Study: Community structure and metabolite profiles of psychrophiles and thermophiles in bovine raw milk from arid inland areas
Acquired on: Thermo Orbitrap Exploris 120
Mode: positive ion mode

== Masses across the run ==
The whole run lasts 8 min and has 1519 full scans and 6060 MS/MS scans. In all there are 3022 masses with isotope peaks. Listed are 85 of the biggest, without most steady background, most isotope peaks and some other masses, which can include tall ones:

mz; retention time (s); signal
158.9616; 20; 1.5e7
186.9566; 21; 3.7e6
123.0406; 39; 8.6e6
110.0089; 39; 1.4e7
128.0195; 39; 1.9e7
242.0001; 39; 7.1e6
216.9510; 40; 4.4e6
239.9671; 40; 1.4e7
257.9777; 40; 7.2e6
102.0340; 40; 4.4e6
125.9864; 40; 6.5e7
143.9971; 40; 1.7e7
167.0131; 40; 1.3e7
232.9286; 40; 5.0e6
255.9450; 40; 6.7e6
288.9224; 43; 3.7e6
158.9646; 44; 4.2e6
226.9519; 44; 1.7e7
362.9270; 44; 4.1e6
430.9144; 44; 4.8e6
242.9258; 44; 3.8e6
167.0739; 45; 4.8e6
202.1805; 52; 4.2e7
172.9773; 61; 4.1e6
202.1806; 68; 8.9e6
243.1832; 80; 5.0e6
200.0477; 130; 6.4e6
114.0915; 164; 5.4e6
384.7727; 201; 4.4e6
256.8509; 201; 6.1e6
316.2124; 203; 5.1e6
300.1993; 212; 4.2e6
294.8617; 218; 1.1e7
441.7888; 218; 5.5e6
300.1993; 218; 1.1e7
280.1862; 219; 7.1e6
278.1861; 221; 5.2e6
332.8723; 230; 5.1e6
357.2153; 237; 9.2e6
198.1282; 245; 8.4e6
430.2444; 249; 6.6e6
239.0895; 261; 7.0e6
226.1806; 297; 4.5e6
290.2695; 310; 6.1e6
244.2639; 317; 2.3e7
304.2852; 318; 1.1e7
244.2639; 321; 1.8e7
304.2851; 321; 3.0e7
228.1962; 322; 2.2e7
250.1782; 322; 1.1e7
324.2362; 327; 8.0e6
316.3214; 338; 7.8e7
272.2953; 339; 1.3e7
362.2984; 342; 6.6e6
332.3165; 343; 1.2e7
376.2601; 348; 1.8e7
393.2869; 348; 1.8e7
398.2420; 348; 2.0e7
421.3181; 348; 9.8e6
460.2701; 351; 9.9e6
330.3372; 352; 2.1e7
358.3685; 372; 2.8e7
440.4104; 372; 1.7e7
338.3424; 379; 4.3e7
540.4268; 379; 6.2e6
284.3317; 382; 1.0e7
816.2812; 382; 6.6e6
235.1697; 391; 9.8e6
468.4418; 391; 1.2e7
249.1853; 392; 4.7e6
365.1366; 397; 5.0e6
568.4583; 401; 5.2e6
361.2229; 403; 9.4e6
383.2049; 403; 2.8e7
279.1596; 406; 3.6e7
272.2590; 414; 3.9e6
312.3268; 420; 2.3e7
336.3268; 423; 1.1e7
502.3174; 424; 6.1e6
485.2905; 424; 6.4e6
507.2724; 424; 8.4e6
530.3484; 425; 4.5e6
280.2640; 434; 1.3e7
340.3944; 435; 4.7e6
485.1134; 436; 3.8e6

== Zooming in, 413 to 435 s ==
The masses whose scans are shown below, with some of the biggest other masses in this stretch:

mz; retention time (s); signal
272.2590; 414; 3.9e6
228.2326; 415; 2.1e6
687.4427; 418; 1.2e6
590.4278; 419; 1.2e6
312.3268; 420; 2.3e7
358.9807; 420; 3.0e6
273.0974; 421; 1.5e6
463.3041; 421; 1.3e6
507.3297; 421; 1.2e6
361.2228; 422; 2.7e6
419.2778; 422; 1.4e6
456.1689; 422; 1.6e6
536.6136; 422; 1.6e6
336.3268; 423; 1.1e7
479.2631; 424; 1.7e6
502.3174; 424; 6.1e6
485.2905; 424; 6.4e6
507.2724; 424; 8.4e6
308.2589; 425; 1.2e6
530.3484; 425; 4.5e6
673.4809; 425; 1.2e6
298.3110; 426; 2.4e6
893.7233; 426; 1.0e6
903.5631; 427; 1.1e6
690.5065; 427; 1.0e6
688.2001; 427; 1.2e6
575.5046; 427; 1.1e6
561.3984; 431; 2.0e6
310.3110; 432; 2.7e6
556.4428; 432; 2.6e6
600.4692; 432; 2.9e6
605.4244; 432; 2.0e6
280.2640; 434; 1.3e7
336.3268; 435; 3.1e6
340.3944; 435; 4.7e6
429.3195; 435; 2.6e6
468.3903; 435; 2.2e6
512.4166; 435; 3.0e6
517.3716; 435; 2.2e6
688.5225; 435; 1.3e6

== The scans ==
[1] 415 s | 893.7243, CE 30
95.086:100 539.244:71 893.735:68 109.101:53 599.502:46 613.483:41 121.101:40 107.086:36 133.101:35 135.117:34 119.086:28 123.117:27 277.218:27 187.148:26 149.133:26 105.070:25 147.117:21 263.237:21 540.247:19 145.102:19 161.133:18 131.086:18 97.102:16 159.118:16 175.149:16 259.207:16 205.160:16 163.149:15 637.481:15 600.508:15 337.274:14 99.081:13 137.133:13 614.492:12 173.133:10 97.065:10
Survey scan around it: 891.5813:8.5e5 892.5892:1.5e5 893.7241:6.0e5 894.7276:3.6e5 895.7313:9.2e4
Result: Tentative composition C57H97O7+. This ion alone may not settle the call.
Fragment ions:
- 893.735 C57H97O7+ (precursor)
- 614.492 C39H66O5+•
- 613.483 C39H65O5+
- 337.274 C21H37O3+
- 277.218 C18H29O2+
- 263.237 C18H31O+
- 259.207 C18H27O+
- 205.160 C14H21O+
- 187.148 C14H19+
- 175.149 C13H19+
- 173.133 C13H17+
- 163.149 C12H19+
- 161.133 C12H17+
- 159.118 C12H15+
- 149.133 C11H17+
- 147.117 C11H15+
- 145.102 C11H13+
- 137.133 C10H17+
- 135.117 C10H15+
- 133.101 C10H13+
- 131.086 C10H11+
- 123.117 C9H15+
- 121.101 C9H13+
- 119.086 C9H11+
- 109.101 C8H13+
- 107.086 C8H11+
- 105.070 C8H9+
- 99.081 C6H11O+
- 97.102 C7H13+
- 97.065 C6H9O+
- 95.086 C7H11+

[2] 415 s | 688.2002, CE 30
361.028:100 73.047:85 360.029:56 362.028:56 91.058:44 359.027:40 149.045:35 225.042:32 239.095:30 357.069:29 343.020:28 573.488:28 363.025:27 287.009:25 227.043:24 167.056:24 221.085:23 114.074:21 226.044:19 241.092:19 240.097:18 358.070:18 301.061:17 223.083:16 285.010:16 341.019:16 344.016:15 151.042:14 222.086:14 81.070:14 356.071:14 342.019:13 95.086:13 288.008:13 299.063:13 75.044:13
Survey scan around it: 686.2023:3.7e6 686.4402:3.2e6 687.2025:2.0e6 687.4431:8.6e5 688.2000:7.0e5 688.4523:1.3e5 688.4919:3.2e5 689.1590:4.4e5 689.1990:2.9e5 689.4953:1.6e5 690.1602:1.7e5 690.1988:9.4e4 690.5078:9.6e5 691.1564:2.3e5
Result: Low-mass fragments fit 149.045 C5H9O5+, 95.086 C7H11+, 81.070 C6H9+, 75.044 C3H7O2+. The spectrum may be mixed.

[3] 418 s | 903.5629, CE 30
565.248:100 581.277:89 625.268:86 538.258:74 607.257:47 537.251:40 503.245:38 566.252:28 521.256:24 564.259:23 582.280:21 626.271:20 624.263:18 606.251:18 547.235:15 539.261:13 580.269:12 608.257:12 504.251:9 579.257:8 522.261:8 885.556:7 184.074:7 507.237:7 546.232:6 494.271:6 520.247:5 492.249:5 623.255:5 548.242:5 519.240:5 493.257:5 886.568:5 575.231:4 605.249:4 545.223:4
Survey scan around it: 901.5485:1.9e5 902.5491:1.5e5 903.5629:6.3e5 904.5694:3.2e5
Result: Tentatively C=Cc1c(C)c2cc3nc(c4c5nc(cc6[nH]c(cc1[nH]2)c(C)c6CC)C(C)=C5C(=O)OC4(O)C(=O)OC)C(CCC(=O)OCC=C(C)CCCC(C)CCCC(C)CCCC(C)C)C3C or a related isomer (C55H74N4O7, [M+H]+).
Fragment ions:
- 885.556 C55H73N4O6+
- 625.268 C35H37N4O7+
- 607.257 C35H35N4O6+
- 606.251 C37H36NO7+
- 581.277 C34H37N4O5+
- 575.231 C34H31N4O5+
- 565.248 C35H35NO6+•
- 564.259 C30H36N4O7+•
- 547.235 C33H31N4O4+
- 537.251 C32H33N4O4+
- 492.249 C28H34N3O5+

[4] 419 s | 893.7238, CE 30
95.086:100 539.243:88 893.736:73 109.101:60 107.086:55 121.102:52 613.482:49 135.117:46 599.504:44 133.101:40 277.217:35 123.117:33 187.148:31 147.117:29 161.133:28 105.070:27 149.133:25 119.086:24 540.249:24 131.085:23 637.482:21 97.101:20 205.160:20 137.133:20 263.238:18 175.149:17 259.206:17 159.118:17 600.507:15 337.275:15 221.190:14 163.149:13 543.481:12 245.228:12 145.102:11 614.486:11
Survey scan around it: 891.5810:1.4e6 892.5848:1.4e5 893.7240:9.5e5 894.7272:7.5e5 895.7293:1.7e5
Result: Tentative composition C57H97O7+. This ion alone may not settle the call.
Fragment ions:
- 599.504 C39H67O4+
- 277.217 C18H29O2+
- 263.238 C18H31O+
- 259.206 C18H27O+
- 221.190 C15H25O+
- 205.160 C14H21O+
- 187.148 C14H19+
- 175.149 C13H19+
- 163.149 C12H19+
- 161.133 C12H17+
- 159.118 C12H15+
- 149.133 C11H17+
- 147.117 C11H15+
- 145.102 C11H13+
- 137.133 C10H17+
- 135.117 C10H15+
- 133.101 C10H13+
- 131.085 C10H11+
- 123.117 C9H15+
- 121.102 C9H13+
- 119.086 C9H11+
- 109.101 C8H13+
- 107.086 C8H11+
- 105.070 C8H9+
- 97.101 C7H13+
- 95.086 C7H11+

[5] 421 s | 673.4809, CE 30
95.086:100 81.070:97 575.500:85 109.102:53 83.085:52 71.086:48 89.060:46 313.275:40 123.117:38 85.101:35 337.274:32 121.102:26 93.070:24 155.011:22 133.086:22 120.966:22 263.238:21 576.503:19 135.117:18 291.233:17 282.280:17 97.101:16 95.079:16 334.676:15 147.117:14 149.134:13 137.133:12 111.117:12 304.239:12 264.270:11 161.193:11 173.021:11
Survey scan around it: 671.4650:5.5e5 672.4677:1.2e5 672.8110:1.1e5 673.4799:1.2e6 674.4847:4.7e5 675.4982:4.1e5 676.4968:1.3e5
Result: C37H70O8P+; most likely C37H69O8P as [M+H]+. No structure assigned. Class: Glycerophospholipids.
Fragment ions:
- 337.274 C21H37O3+
- 313.275 C19H37O3+
- 291.233 C19H31O2+
- 263.238 C18H31O+
- 173.021 C3H10O6P+
- 155.011 C3H8O5P+
- 147.117 C11H15+
- 137.133 C10H17+
- 135.117 C10H15+
- 123.117 C9H15+
- 121.102 C9H13+
- 111.117 C8H15+
- 109.102 C8H13+
- 97.101 C7H13+
- 95.086 C7H11+
- 93.070 C7H9+
- 85.101 C6H13+
- 83.085 C6H11+
- 81.070 C6H9+
- 71.086 C5H11+

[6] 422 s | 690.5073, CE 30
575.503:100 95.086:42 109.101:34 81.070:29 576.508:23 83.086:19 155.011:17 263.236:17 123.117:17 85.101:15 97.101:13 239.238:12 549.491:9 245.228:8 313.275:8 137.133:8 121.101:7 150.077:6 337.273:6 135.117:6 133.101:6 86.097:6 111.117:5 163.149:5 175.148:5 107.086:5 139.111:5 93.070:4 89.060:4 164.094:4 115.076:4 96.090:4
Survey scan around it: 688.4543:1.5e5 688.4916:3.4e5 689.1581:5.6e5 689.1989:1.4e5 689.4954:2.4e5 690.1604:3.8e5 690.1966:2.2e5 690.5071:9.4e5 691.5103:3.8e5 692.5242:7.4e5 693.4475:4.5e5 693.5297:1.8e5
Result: Ion formula C37H73NO8P+; adduct and structure open. Class: Glycerophospholipids.
Fragment ions:
- 337.273 C21H37O3+
- 313.275 C19H37O3+
- 263.236 C18H31O+
- 239.238 C16H31O+
- 175.148 C13H19+
- 163.149 C12H19+
- 155.011 C3H8O5P+
- 150.077 C5H12NO4+
- 139.111 C9H15O+
- 137.133 C10H17+
- 135.117 C10H15+
- 133.101 C10H13+
- 123.117 C9H15+
- 121.101 C9H13+
- 115.076 C6H11O2+
- 111.117 C8H15+
- 109.101 C8H13+
- 107.086 C8H11+
- 97.101 C7H13+
- 95.086 C7H11+
- 93.070 C7H9+
- 85.101 C6H13+
- 83.086 C6H11+
- 81.070 C6H9+

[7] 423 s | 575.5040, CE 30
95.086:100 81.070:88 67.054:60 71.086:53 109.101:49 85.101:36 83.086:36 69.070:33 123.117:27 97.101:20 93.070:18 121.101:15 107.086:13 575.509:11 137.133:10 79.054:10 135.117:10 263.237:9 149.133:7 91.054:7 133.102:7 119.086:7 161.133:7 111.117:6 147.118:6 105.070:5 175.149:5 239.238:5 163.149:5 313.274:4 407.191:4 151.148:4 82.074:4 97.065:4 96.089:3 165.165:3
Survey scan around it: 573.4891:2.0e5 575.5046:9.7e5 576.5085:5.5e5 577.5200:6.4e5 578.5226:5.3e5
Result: Ion formula C37H67O4+; adduct and structure open. Class: Glycerolipids.
Fragment ions:
- 575.509 C37H67O4+ (precursor)
- 313.274 C19H37O3+
- 263.237 C18H31O+
- 239.238 C16H31O+
- 175.149 C13H19+
- 163.149 C12H19+
- 161.133 C12H17+
- 149.133 C11H17+
- 147.118 C11H15+
- 137.133 C10H17+
- 135.117 C10H15+
- 133.102 C10H13+
- 123.117 C9H15+
- 121.101 C9H13+
- 119.086 C9H11+
- 111.117 C8H15+
- 109.101 C8H13+
- 107.086 C8H11+
- 105.070 C8H9+
- 97.101 C7H13+
- 95.086 C7H11+
- 93.070 C7H9+
- 91.054 C7H7+
- 85.101 C6H13+
- 83.086 C6H11+
- 81.070 C6H9+
- 79.054 C6H7+
- 71.086 C5H11+
- 69.070 C5H9+
- 67.054 C5H7+

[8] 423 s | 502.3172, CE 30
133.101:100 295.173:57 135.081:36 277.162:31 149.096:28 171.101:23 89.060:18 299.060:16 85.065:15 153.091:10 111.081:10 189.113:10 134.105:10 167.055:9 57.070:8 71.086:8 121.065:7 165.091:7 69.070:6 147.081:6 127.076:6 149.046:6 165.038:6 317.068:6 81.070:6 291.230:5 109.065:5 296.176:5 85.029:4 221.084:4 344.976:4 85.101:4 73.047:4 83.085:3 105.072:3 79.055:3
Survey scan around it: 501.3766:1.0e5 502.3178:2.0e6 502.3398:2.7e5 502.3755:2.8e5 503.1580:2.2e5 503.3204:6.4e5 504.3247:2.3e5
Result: [M+NH4]+ of C29H40O6; probably CCCc1ccc(C2OC(C(O)CO)C3OC(c4ccc(CCC)cc4)OC(CCC)C3O2)cc1 or a near isomer.
Possible structures for C29H40O6 [M+NH4]+ (probability):
- CCCc1ccc(C2OC(C(O)CO)C3OC(c4ccc(CCC)cc4)OC(CCC)C3O2)cc1 39%
- none of these 61%
Fragment ions:
- 189.113 C9H17O4+
- 171.101 C9H15O3+
- 167.055 C5H11O6+
- 165.091 C10H13O2+
- 153.091 C9H13O2+
- 149.096 C10H13O+
- 147.081 C10H11O+
- 135.081 C9H11O+
- 133.101 C10H13+
- 127.076 C7H11O2+
- 121.065 C8H9O+
- 111.081 C7H11O+
- 109.065 C7H9O+
- 85.065 C5H9O+
- 85.029 C4H5O2+
- 81.070 C6H9+
- 71.086 C5H11+
- 69.070 C5H9+
- 57.070 C4H9+

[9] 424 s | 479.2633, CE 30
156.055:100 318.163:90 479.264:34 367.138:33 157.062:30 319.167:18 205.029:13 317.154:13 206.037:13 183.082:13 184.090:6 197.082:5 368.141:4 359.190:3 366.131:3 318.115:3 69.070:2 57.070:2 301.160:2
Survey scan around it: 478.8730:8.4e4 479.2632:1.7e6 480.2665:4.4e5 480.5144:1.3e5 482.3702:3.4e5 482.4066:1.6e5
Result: Tentative composition C25H44NaO3S2+.
Fragment ions:
- 479.264 C25H44NaO3S2+ (precursor)
- 367.138 C17H28NaO3S2+
- 318.163 C17H27NaO2S+•
- 183.082 C8H16NaOS+
- 157.062 C9H10NaO+

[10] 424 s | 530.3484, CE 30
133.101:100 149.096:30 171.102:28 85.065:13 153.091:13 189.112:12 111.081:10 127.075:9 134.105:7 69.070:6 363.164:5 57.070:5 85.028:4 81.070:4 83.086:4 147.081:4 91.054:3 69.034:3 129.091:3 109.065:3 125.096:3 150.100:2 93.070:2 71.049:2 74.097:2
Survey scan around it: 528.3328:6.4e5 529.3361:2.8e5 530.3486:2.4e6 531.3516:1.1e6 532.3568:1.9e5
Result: Ion formula C31H48NO6+; adduct and structure open. Class: Benzene and substituted derivatives.
Fragment ions:
- 189.112 C9H17O4+
- 171.102 C9H15O3+
- 153.091 C9H13O2+
- 149.096 C10H13O+
- 133.101 C10H13+
- 127.075 C7H11O2+
- 111.081 C7H11O+
- 85.065 C5H9O+
- 69.070 C5H9+
- 57.070 C4H9+

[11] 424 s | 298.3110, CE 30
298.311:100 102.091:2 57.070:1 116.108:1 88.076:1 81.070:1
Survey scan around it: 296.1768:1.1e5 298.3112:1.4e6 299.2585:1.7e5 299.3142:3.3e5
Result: C19H40NO+; most likely C19H39NO as [M+H]+. No structure assigned. Class: Fatty Acyls.
Fragment ions:
- 298.311 C19H40NO+ (precursor)
- 116.108 C6H14NO+
- 102.091 C5H12NO+
- 88.076 C4H10NO+
- 81.070 C6H9+
- 57.070 C4H9+

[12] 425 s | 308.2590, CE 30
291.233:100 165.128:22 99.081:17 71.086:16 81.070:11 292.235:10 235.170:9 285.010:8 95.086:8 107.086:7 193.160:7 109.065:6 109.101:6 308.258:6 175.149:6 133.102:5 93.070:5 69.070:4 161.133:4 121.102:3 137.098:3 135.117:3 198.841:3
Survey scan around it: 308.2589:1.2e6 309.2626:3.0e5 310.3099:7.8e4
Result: Ion formula C19H34NO2+; adduct and structure open.
Fragment ions:
- 308.258 C19H34NO2+ (precursor)
- 291.233 C19H31O2+
- 235.170 C15H23O2+
- 193.160 C13H21O+
- 175.149 C13H19+
- 165.128 C11H17O+
- 133.102 C10H13+
- 109.101 C8H13+
- 109.065 C7H9O+
- 107.086 C8H11+
- 99.081 C6H11O+
- 95.086 C7H11+
- 93.070 C7H9+
- 81.070 C6H9+
- 71.086 C5H11+
- 69.070 C5H9+

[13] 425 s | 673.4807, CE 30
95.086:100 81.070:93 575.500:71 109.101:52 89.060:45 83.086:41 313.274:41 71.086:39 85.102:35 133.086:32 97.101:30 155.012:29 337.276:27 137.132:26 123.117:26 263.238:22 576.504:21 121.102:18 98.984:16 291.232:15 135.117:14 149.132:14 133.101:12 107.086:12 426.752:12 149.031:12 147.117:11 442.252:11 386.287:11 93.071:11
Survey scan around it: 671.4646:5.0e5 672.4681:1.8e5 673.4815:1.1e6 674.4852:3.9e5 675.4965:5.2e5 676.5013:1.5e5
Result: C37H70O8P+; most likely C37H69O8P as [M+H]+. No structure assigned. Class: Glycerophospholipids.
Fragment ions:
- 313.274 C19H37O3+
- 291.232 C19H31O2+
- 263.238 C18H31O+
- 149.132 C11H17+
- 147.117 C11H15+
- 137.132 C10H17+
- 135.117 C10H15+
- 133.101 C10H13+
- 123.117 C9H15+
- 121.102 C9H13+
- 109.101 C8H13+
- 107.086 C8H11+
- 98.984 H4O4P+
- 97.101 C7H13+
- 95.086 C7H11+
- 93.071 C7H9+
- 85.102 C6H13+
- 83.086 C6H11+
- 81.070 C6H9+
- 71.086 C5H11+

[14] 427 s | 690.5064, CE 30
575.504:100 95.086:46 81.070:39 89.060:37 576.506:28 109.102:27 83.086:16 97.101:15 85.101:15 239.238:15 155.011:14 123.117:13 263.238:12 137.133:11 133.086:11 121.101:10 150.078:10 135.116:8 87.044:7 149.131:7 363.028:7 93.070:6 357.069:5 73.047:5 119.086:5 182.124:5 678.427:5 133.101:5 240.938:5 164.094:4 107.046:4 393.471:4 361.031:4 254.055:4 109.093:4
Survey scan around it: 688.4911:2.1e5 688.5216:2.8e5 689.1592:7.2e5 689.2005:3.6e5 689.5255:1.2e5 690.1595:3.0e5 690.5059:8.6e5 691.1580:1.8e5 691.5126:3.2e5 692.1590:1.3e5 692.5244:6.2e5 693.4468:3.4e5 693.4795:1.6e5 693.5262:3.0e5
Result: Ion formula C37H73NO8P+; adduct and structure open.
Fragment ions:
- 263.238 C18H31O+
- 239.238 C16H31O+
- 155.011 C3H8O5P+
- 137.133 C10H17+
- 135.116 C10H15+
- 133.101 C10H13+
- 123.117 C9H15+
- 121.101 C9H13+
- 119.086 C9H11+
- 109.102 C8H13+
- 97.101 C7H13+
- 95.086 C7H11+
- 93.070 C7H9+
- 87.044 C4H7O2+
- 85.101 C6H13+
- 83.086 C6H11+
- 81.070 C6H9+

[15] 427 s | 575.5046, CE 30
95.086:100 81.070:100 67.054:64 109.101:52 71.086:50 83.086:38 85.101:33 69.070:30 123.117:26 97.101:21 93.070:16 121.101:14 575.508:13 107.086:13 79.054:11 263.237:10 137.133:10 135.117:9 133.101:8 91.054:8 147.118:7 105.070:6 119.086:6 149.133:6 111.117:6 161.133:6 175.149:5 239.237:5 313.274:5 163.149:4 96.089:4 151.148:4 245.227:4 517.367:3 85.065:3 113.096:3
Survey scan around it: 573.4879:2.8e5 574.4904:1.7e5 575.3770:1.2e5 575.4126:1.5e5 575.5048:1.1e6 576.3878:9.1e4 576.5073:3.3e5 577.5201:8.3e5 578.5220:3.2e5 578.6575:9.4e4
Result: Ion formula C37H67O4+; adduct and structure open. Class: Glycerolipids.
Fragment ions:
- 575.508 C37H67O4+ (precursor)
- 313.274 C19H37O3+
- 263.237 C18H31O+
- 239.237 C16H31O+
- 175.149 C13H19+
- 163.149 C12H19+
- 161.133 C12H17+
- 149.133 C11H17+
- 147.118 C11H15+
- 137.133 C10H17+
- 135.117 C10H15+
- 133.101 C10H13+
- 123.117 C9H15+
- 121.101 C9H13+
- 119.086 C9H11+
- 111.117 C8H15+
- 109.101 C8H13+
- 107.086 C8H11+
- 105.070 C8H9+
- 97.101 C7H13+
- 95.086 C7H11+
- 93.070 C7H9+
- 91.054 C7H7+
- 85.101 C6H13+
- 83.086 C6H11+
- 81.070 C6H9+
- 79.054 C6H7+
- 71.086 C5H11+
- 69.070 C5H9+
- 67.054 C5H7+

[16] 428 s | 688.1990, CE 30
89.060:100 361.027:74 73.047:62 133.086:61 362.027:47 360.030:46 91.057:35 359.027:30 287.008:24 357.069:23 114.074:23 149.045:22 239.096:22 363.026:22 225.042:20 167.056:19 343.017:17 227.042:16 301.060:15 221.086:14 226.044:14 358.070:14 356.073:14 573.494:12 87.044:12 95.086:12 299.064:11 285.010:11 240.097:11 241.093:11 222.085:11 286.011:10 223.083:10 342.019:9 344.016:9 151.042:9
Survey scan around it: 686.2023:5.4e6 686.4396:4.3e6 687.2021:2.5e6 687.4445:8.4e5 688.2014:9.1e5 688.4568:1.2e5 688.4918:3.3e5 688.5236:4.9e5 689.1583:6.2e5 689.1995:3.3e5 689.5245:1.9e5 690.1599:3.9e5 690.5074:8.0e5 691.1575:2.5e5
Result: Low-mass fragments fit 133.086 C6H13O3+, 95.086 C7H11+, 89.060 C4H9O2+, 87.044 C4H7O2+. The spectrum may be mixed.

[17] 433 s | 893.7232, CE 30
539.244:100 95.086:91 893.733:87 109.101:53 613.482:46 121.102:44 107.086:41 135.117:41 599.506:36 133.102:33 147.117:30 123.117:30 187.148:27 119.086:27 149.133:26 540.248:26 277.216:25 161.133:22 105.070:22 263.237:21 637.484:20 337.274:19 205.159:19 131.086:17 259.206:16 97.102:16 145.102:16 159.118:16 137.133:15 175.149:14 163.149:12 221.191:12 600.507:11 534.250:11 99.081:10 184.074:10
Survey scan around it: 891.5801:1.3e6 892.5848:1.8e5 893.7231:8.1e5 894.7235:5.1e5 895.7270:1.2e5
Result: Low-mass fragments fit 161.133 C12H17+, 149.133 C11H17+, 147.117 C11H15+, 145.102 C11H13+, 137.133 C10H17+, 135.117 C10H15+, 133.102 C10H13+, 131.086 C10H11+, 123.117 C9H15+, 121.102 C9H13+, 119.086 C9H11+, 109.101 C8H13+, 107.086 C8H11+, 105.070 C8H9+, 99.081 C6H11O+, 97.102 C7H13+, 95.086 C7H11+.

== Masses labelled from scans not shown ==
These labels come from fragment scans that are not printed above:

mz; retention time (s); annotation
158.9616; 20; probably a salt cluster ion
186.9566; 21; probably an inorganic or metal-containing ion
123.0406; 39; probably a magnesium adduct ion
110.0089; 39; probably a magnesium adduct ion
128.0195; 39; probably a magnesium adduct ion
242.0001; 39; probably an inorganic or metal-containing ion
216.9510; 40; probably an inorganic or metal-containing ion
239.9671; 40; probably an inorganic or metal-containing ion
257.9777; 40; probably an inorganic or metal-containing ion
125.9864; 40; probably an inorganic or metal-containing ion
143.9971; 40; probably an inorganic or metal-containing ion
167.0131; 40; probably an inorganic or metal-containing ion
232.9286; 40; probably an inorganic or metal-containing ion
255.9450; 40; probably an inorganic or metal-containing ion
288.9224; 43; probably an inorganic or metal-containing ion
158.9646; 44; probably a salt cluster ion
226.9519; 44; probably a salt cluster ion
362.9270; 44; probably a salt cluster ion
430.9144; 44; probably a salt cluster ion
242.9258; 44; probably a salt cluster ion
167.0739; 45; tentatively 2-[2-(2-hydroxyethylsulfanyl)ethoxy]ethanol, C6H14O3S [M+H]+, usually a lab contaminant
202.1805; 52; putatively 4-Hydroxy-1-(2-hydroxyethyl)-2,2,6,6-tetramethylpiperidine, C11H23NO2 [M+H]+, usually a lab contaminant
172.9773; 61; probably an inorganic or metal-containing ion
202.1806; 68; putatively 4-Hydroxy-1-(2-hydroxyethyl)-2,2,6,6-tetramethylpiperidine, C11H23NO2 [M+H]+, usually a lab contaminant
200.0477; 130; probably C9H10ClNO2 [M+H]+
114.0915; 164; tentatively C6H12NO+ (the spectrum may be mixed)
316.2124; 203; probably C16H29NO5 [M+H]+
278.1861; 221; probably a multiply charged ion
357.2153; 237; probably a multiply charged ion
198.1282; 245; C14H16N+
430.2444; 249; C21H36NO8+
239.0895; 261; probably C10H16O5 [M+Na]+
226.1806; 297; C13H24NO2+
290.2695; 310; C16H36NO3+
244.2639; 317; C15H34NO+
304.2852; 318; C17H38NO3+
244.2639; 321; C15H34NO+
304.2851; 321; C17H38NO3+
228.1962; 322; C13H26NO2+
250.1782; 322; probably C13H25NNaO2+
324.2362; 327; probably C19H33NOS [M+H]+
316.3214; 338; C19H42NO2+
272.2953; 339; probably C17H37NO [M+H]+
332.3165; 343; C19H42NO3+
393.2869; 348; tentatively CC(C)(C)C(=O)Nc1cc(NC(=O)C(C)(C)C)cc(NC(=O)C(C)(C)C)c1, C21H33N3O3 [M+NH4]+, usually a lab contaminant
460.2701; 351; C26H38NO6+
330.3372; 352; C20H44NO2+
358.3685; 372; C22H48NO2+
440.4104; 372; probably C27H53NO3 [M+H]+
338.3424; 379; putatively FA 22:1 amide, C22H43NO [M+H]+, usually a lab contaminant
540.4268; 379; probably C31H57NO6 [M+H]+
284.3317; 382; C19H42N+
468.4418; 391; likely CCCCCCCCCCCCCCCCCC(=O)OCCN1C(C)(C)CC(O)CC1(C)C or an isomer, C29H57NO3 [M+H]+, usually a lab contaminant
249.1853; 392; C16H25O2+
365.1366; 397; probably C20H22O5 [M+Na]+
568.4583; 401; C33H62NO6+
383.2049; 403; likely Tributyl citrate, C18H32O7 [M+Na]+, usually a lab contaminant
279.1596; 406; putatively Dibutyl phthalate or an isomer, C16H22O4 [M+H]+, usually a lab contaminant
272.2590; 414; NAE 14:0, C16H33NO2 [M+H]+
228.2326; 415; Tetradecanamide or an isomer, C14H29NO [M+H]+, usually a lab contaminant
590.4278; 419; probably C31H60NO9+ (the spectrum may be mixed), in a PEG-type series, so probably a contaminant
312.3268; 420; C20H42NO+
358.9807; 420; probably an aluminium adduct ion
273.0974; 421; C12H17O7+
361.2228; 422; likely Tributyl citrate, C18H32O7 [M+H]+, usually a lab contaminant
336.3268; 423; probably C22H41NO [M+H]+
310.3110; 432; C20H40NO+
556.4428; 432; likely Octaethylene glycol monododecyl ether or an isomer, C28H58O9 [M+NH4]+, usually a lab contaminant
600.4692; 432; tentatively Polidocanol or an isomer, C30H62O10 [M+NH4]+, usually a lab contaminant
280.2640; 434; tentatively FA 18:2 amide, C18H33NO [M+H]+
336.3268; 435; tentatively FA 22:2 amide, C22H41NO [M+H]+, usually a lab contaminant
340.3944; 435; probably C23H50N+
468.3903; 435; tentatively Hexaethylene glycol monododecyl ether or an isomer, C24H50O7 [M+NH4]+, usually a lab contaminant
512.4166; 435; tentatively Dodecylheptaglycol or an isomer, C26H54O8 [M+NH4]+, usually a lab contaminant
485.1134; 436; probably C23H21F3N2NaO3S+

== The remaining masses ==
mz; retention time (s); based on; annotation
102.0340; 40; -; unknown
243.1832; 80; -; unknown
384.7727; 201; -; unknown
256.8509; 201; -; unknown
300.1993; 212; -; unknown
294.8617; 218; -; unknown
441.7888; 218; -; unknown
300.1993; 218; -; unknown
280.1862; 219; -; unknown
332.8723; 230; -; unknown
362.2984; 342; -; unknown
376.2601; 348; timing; probably [M+H]+ of the molecule that gives 393.2869 (C21H33N3O3), usually a lab contaminant
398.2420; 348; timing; probably [M+Na]+ of the molecule that gives 393.2869 (C21H33N3O3), usually a lab contaminant
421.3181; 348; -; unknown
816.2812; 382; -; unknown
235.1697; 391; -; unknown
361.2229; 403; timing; probably [M+H]+ of the molecule that gives 383.2049 (likely Tributyl citrate), usually a lab contaminant
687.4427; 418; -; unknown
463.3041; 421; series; probably a PEG-type polymer or detergent, one of a series 44.026 Da apart in neutral mass
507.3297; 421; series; probably a PEG-type polymer or detergent, one of a series 44.026 Da apart in neutral mass
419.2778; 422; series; probably a PEG-type polymer or detergent, one of a series 44.026 Da apart in neutral mass
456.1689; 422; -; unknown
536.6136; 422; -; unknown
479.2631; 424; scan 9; tentatively C25H44NaO3S2+
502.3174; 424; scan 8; likely CCCc1ccc(C2OC(C(O)CO)C3OC(c4ccc(CCC)cc4)OC(CCC)C3O2)cc1 or an isomer, C29H40O6 [M+NH4]+
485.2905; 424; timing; probably [M+H]+ of the molecule that gives 502.3174 (C29H40O6)
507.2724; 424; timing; probably [M+Na]+ of the molecule that gives 502.3174 (C29H40O6)
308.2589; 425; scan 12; C19H34NO2+
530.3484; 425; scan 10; C31H48NO6+
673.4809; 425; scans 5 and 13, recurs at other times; probably C37H69O8P [M+H]+ (perhaps background, or a peak's tail)
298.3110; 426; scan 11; probably C19H39NO [M+H]+
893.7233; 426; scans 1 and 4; tentatively C57H97O7+
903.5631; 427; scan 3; tentatively C=Cc1c(C)c2cc3nc(c4c5nc(cc6[nH]c(cc1[nH]2)c(C)c6CC)C(C)=C5C(=O)OC4(O)C(=O)OC)C(CCC(=O)OCC=C(C)CCCC(C)CCCC(C)CCCC(C)C)C3C or an isomer, C55H74N4O7 [M+H]+
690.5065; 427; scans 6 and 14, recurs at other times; C37H73NO8P+ (perhaps background, or a peak's tail)
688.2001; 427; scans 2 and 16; unknown
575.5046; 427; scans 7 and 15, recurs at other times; C37H67O4+ (perhaps background, or a peak's tail)
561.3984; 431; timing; probably [M+Na]+ of the molecule that gives 556.4428 (likely Octaethylene glycol monododecyl ether or an isomer), usually a lab contaminant
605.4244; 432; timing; probably [M+Na]+ of the molecule that gives 600.4692 (tentatively Polidocanol or an isomer), usually a lab contaminant
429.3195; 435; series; probably a PEG-type polymer or detergent, one of a series 44.026 Da apart in neutral mass
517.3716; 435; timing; probably [M+Na]+ of the molecule that gives 512.4166 (tentatively Dodecylheptaglycol or an isomer), usually a lab contaminant
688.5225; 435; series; probably a PEG-type polymer or detergent, one of a series 44.026 Da apart in neutral mass

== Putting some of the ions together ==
- At 348 s, 3 masses probably come from one molecule, tentatively CC(C)(C)C(=O)Nc1cc(NC(=O)C(C)(C)C)cc(NC(=O)C(C)(C)C)c1 (C21H33N3O3), usually a lab contaminant: 393.2869 [M+NH4]+, 376.2601 [M+H]+ and 398.2420 [M+Na]+.
- At 403 s, 2 masses probably come from one molecule, likely Tributyl citrate (C18H32O7), usually a lab contaminant: 383.2049 [M+Na]+ and 361.2229 [M+H]+.
- At 424 s, 3 masses probably come from one molecule, likely CCCc1ccc(C2OC(C(O)CO)C3OC(c4ccc(CCC)cc4)OC(CCC)C3O2)cc1 or an isomer (C29H40O6): 502.3174 [M+NH4]+, 485.2905 [M+H]+ and 507.2724 [M+Na]+.
- At 432 s, 2 masses probably come from one molecule, likely Octaethylene glycol monododecyl ether or an isomer (C28H58O9), usually a lab contaminant: 556.4428 [M+NH4]+ and 561.3984 [M+Na]+.
- At 432 s, 2 masses probably come from one molecule, tentatively Polidocanol or an isomer (C30H62O10), usually a lab contaminant: 600.4692 [M+NH4]+ and 605.4244 [M+Na]+.
- At 435 s, 2 masses probably come from one molecule, tentatively Dodecylheptaglycol or an isomer (C26H54O8), usually a lab contaminant: 512.4166 [M+NH4]+ and 517.3716 [M+Na]+.